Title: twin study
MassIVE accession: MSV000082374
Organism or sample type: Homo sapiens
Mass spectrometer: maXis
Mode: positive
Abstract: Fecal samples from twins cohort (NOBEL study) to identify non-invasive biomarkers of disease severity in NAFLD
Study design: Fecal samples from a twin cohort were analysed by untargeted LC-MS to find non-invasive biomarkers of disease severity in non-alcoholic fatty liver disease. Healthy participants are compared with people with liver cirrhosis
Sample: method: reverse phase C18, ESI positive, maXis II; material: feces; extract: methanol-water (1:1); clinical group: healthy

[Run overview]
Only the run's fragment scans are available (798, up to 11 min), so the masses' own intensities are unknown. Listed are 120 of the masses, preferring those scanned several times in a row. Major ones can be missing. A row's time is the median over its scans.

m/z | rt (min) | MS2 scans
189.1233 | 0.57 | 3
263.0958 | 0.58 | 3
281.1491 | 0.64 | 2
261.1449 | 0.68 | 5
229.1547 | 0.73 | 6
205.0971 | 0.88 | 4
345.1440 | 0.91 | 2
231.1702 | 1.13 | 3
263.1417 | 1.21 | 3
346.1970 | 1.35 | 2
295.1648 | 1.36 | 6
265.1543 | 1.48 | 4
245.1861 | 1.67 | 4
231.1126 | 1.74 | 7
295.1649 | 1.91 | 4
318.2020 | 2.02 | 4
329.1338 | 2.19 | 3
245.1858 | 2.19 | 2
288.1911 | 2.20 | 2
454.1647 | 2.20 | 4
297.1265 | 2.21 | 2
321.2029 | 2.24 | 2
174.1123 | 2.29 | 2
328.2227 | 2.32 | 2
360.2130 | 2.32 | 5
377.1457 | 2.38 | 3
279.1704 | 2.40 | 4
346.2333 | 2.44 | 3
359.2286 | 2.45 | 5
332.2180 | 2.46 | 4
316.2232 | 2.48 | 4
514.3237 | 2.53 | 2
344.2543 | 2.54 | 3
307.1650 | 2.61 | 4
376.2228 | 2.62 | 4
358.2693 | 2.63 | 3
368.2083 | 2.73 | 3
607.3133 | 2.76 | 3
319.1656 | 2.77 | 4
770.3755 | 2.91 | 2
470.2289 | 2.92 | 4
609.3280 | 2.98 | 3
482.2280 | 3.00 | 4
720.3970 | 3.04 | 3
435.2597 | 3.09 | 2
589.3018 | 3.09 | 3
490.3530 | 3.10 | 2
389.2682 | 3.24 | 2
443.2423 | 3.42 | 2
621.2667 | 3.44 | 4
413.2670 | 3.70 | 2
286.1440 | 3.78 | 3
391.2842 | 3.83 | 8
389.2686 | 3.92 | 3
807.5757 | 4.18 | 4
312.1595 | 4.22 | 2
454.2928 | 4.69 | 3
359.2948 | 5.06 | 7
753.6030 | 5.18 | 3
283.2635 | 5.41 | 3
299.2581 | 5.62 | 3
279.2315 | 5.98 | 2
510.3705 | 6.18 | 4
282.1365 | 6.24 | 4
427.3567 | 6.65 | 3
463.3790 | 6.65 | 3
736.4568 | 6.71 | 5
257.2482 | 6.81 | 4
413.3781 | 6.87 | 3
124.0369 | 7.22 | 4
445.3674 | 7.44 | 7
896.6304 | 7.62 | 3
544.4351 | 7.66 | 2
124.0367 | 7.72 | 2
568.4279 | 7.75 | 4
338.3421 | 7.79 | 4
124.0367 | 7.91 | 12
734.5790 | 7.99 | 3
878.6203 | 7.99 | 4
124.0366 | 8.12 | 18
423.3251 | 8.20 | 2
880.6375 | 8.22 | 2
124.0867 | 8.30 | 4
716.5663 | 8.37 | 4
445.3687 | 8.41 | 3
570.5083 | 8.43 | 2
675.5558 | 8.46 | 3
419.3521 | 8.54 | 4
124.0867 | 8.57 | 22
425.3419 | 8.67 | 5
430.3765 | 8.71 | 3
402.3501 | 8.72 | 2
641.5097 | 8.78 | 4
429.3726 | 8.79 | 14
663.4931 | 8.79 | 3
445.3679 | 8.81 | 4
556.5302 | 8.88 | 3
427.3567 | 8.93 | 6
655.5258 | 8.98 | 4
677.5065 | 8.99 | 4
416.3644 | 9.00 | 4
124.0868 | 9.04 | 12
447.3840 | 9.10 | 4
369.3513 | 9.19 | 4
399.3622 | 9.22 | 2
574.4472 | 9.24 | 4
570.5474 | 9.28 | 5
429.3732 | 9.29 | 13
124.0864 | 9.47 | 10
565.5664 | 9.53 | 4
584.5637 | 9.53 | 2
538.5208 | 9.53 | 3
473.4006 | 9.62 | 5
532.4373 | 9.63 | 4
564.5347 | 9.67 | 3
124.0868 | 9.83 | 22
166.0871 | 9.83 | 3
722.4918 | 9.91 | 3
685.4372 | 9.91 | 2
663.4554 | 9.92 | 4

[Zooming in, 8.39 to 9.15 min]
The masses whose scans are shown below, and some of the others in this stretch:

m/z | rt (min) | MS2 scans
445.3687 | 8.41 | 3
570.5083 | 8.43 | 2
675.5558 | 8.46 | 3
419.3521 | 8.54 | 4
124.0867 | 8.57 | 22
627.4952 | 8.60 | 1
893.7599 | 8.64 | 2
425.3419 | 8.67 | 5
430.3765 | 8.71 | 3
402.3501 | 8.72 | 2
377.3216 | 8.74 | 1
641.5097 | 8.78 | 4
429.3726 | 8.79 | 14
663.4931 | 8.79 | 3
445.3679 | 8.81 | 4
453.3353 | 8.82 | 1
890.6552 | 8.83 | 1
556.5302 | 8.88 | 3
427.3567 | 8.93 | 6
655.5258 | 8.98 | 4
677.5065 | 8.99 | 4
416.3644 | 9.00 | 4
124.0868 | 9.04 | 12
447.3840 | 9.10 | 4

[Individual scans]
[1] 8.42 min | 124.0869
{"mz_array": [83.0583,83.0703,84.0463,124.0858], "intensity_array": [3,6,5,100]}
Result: The ion is C6H10N3+.

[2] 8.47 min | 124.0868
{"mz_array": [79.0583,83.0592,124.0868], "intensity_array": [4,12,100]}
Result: The ion is C6H10N3+. A better scan would help confirm this.

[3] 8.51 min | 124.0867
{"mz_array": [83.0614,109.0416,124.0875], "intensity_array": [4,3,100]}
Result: The ion is C6H10N3+. A better scan would help confirm this.

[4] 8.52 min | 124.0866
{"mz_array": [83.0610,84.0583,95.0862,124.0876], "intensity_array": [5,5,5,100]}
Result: Best ion formula, uncertain: C6H10N3+.

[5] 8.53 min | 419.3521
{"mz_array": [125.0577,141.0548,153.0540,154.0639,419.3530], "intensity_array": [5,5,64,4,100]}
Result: Best ion formula, uncertain: C27H47O3+. A better scan would help confirm this. (p = 0.78)

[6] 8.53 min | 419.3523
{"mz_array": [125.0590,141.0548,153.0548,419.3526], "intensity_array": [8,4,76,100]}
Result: C27H47O3+; most likely C27H46O3 as [M+H]+. No structure assigned. (p = 0.90).
Ranked candidates for C27H46O3 [M+H]+:
- CCCCCCCCCCCCCCCCCCCCC1=CC(=O)C=C(OC)C1=O (in silico) 0.08
- COc1c(O)cc(O)cc1CCC(C)CCCC(C)CCCC(C)CCC=C(C)C 0.04
- other 0.88

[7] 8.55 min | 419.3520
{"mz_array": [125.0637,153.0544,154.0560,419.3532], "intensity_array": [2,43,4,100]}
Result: Best ion formula, uncertain: C27H47O3+. A better scan would help confirm this. (p = 0.78)

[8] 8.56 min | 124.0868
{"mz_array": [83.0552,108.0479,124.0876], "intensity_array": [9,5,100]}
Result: The ion is C6H10N3+. A better scan would help confirm this.

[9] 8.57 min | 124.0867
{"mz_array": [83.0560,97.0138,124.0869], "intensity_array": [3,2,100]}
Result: The ion is C6H10N3+. A better scan would help confirm this.

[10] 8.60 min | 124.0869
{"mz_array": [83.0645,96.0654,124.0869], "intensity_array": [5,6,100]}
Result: Best ion formula, uncertain: C6H10N3+. A better scan would help confirm this.

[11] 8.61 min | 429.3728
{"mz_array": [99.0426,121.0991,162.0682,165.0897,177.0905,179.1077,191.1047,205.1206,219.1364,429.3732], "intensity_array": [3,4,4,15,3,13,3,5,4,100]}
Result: Best ion formula, uncertain: C29H49O2+.

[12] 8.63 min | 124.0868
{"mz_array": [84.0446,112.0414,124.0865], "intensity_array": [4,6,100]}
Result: Best ion formula, uncertain: C6H10N3+. A better scan would help confirm this.

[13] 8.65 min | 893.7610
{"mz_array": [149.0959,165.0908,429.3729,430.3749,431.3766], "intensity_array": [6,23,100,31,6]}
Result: Best ion formula, uncertain: C58H101O6+. A better scan would help confirm this. (p = 0.69)

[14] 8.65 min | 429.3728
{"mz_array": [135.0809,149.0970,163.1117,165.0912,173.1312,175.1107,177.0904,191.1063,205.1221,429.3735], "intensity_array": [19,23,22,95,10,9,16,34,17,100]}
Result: The ion is C29H49O2+. A better scan would help confirm this. (p = 0.97)

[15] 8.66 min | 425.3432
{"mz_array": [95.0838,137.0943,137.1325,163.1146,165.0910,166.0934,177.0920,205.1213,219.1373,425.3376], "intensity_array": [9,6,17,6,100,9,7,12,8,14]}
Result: Best ion formula, uncertain: C29H45O2+. A better scan would help confirm this. (p = 0.67).
Ranked candidates for C29H44O2 [M+H]+:
- alpha-Tocotrienol, CC(C)=CCCC(C)=CCCC(C)=CCCC1(C)CCc2c(C)c(O)c(C)c(C)c2O1 0.30
- C=C(C)CCCC(C)=CCCC(C)=CCCC1(C)CCc2c(C)c(O)c(C)c(C)c2O1 0.06
- CCc1c(O)cc(C)c2c1CCC(C)(CCC=C(C)CCC=C(C)CCC=C(C)C)O2 0.03
- other 0.61

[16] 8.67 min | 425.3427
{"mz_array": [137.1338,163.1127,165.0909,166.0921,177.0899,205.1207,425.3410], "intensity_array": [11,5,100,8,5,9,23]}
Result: C29H45O2+; most likely C29H44O2 as [M+H]+. No structure assigned. A better scan would help confirm this. (p = 0.77).
Ranked candidates for C29H44O2 [M+H]+:
- alpha-Tocotrienol, CC(C)=CCCC(C)=CCCC(C)=CCCC1(C)CCc2c(C)c(O)c(C)c(C)c2O1 0.34
- C=C(C)CCCC(C)=CCCC(C)=CCCC1(C)CCc2c(C)c(O)c(C)c(C)c2O1 0.06
- CCc1c(O)cc(C)c2c1CCC(C)(CCC=C(C)CCC=C(C)CCC=C(C)C)O2 0.03
- other 0.57

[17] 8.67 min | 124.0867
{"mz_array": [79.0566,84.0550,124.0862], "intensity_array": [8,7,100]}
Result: The ion is C6H10N3+. A better scan would help confirm this.

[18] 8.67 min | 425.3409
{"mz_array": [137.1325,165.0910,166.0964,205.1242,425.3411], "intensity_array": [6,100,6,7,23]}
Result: C29H45O2+; most likely C29H44O2 as [M+H]+. No structure assigned. (p = 0.89). Class: Prenol lipids.
Ranked candidates for C29H44O2 [M+H]+:
- alpha-Tocotrienol, CC(C)=CCCC(C)=CCCC(C)=CCCC1(C)CCc2c(C)c(O)c(C)c(C)c2O1 0.48
- C=C(CCC=C(C)CCC=C(C)CCC=C(C)C)CCc1c(C)c(O)c(C)c(C)c1O 0.10
- C=CC(=C(C)CCC=C(C)CCCC(C)C)C1(C)CCc2c(C)c(O)c(C)c(C)c2O1 0.04
- other 0.38

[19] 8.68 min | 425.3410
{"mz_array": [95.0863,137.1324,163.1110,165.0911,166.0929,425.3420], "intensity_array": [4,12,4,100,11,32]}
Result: Fragments: 165.0911 C10H13O2+, 163.1110 C11H15O+, 137.1324 C10H17+, 95.0863 C7H11+. C29H45O2+; most likely C29H44O2 as [M+H]+. No structure assigned. (p = 0.89). Class: Prenol lipids.
Ranked candidates for C29H44O2 [M+H]+:
- alpha-Tocotrienol, CC(C)=CCCC(C)=CCCC(C)=CCCC1(C)CCc2c(C)c(O)c(C)c(C)c2O1 0.48
- C=C(CCC=C(C)CCC=C(C)CCC=C(C)C)CCc1c(C)c(O)c(C)c(C)c1O 0.10
- C=CC(=C(C)CCC=C(C)CCCC(C)C)C1(C)CCc2c(C)c(O)c(C)c(C)c2O1 0.04
- other 0.38

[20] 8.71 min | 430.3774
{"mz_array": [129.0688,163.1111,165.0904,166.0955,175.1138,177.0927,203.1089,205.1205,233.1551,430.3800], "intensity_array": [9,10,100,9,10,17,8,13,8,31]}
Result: Best ion formula, uncertain: C29H49O2+. The selected precursor is its M+1 isotope peak. (p = 0.66)

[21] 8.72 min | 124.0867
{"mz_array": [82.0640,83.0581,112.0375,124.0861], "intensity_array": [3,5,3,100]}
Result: Best ion formula, uncertain: C6H10N3+.

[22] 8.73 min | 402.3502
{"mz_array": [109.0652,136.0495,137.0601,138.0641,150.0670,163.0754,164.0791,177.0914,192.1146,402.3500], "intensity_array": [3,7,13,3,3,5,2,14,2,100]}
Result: Small ions: 137.0601 C8H9O2+, 109.0652 C7H9O+. No confident formula. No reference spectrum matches.

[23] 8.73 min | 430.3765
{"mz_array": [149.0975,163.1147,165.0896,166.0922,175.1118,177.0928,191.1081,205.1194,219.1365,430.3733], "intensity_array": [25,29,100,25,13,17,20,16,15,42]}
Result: Best ion formula, uncertain: C29H49O2+. The selected precursor is its M+1 isotope peak.

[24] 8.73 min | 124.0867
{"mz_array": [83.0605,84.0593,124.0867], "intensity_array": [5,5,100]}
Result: The ion is C6H10N3+. A better scan would help confirm this.

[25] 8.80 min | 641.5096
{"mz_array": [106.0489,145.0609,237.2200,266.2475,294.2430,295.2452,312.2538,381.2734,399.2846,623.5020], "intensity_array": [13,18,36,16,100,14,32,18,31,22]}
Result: Fragment formulas: 399.2846 C21H39N2O5+, 312.2538 C18H34NO3+, 294.2430 C18H32NO2+. C36H69N2O7+; most likely C36H68N2O7 as [M+H]+. No structure assigned. (p = 0.99). Class: Carboxylic acids and derivatives.
Ranked candidates for C36H68N2O7 [M+H]+:
- Topostin D (D640), CCCCCCCCCCCCCC(CC(=O)NCC(=O)NC(CO)C(=O)O)OC(=O)CCCCCCCCCCCC(C)C 0.14
- CC(C)CCCCCCCCCCCC(=O)OC(CCCCCCCCCCC(C)C)CC(=O)NCC(=O)NC(CO)C(=O)O 0.14
- NAGlySer 15:0/16:0, CCCCCCCCCCCCCCC(=O)OC(CCCCCCCC)CCCCCCC(=O)NCC(=O)NC(CO)C(=O)O 0.04
- other 0.68

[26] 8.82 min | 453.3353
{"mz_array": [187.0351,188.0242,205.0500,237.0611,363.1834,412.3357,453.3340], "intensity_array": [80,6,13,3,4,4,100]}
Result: Best ion formula, uncertain: C30H45O3+. A better scan would help confirm this.

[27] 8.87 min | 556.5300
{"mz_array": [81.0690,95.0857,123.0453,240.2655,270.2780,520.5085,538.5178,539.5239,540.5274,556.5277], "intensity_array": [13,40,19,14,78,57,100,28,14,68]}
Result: Precursor loses 2 H2O to 520.5085. C34H70NO4+; most likely C34H69NO4 as [M+H]+. No structure assigned. (p = 0.95)

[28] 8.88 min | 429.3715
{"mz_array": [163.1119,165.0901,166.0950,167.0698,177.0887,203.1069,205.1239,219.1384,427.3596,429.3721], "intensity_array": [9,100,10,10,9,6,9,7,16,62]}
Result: Fragments: 219.1384 C14H19O2+, 203.1069 C13H15O2+, 165.0901 C10H13O2+, 163.1119 C11H15O+. Best ion formula, uncertain: C29H49O2+. (p = 0.53)

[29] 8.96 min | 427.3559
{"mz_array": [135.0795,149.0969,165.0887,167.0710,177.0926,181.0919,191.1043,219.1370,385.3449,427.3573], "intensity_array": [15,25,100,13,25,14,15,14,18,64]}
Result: Precursor loses C2H2O to 385.3449. Best ion formula, uncertain: C29H47O2+. A better scan would help confirm this. Some main peaks are unassigned, so the spectrum may be mixed.

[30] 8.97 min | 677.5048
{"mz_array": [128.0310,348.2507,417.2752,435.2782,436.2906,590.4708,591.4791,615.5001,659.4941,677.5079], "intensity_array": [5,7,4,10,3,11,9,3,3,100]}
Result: Precursor loses H2O to 659.4941. Best ion formula, uncertain: C37H70N2NaO7+. A better scan would help confirm this.

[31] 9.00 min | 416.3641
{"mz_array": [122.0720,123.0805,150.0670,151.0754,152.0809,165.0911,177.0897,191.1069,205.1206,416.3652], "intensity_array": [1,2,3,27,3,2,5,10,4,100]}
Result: Small ions: 165.0911 C10H13O2+, 151.0754 C9H11O2+, 123.0805 C8H11O+. No confident formula. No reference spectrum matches.

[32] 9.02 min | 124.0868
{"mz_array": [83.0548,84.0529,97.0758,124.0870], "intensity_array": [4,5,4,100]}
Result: Precursor loses HCN to 97.0758. C6H10N3+; most likely C6H9N3 as [M+H]+. No structure assigned.

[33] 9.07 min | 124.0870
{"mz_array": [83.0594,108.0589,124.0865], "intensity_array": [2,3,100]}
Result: The ion is C6H10N3+. A better scan would help confirm this.

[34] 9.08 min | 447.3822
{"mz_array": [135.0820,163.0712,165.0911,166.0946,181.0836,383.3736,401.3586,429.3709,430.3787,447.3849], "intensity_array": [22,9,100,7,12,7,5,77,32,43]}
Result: Precursor loses H2O to 429.3709. Best ion formula, uncertain: C29H51O3+. A better scan would help confirm this.

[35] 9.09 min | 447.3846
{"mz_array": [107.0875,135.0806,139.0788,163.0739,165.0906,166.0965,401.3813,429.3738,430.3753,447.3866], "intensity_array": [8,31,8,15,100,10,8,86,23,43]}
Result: Precursor loses H2O to 429.3738. Best ion formula, uncertain: C29H51O3+. A better scan would help confirm this. (p = 0.78).
Ranked candidates for C29H50O3 [M+H]+:
- Tocopherylquinone, CC1=C(C)C(=O)C(CCC(C)(O)CCCC(C)CCCC(C)CCCC(C)C)=C(C)C1=O 0.33
- 13-hydroxy-alpha-tocopherol, Cc1c(C)c2c(c(C)c1O)CCC(C)(CCCC(C)CCCC(C)CCCC(C)CO)O2 0.04
- other 0.63

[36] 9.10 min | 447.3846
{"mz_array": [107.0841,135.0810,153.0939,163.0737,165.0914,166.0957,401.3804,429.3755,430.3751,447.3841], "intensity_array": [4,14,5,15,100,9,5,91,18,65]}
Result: Best ion formula, uncertain: C29H51O3+. A better scan would help confirm this.

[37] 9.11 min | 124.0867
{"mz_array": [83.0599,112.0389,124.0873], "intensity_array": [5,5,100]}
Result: The ion is C6H10N3+. A better scan would help confirm this.

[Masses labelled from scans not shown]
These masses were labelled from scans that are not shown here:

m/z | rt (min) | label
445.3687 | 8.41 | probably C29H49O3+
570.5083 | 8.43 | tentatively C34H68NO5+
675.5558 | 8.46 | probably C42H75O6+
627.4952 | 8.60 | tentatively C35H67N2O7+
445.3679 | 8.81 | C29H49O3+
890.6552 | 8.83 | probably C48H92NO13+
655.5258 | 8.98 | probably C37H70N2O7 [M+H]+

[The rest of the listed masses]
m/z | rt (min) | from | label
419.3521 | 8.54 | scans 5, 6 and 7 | probably C27H46O3 [M+H]+
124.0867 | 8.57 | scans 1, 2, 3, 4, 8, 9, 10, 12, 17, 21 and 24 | probably C6H10N3+
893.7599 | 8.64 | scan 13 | tentatively C58H101O6+
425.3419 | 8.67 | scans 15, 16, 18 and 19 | probably C29H44O2 [M+H]+
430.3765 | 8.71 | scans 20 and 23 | perhaps an isotope peak of C29H49O2+
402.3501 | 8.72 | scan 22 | unknown
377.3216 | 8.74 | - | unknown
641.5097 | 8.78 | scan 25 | probably C36H68N2O7 [M+H]+
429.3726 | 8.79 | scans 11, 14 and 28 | tentatively C29H49O2+
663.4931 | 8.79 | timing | probably [M+Na]+ of the molecule that gives 641.5097 (C36H68N2O7)
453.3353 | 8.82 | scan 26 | tentatively C30H45O3+
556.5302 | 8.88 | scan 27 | probably C34H69NO4 [M+H]+
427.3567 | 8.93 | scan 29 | tentatively C29H47O2+ (the spectrum may be mixed)
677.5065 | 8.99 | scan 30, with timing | probably [M+Na]+ of the molecule that gives 655.5258 (C37H70N2O7)
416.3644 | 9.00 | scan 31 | unknown
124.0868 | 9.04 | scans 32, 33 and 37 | probably C6H9N3 [M+H]+
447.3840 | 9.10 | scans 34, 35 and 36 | tentatively C29H51O3+

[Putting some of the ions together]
- At 8.78 min, 2 masses probably come from one molecule, C36H68N2O7: 641.5097 [M+H]+ and 663.4931 [M+Na]+.
- At 8.98 min, 2 masses probably come from one molecule, C37H70N2O7: 655.5258 [M+H]+ and 677.5065 [M+Na]+.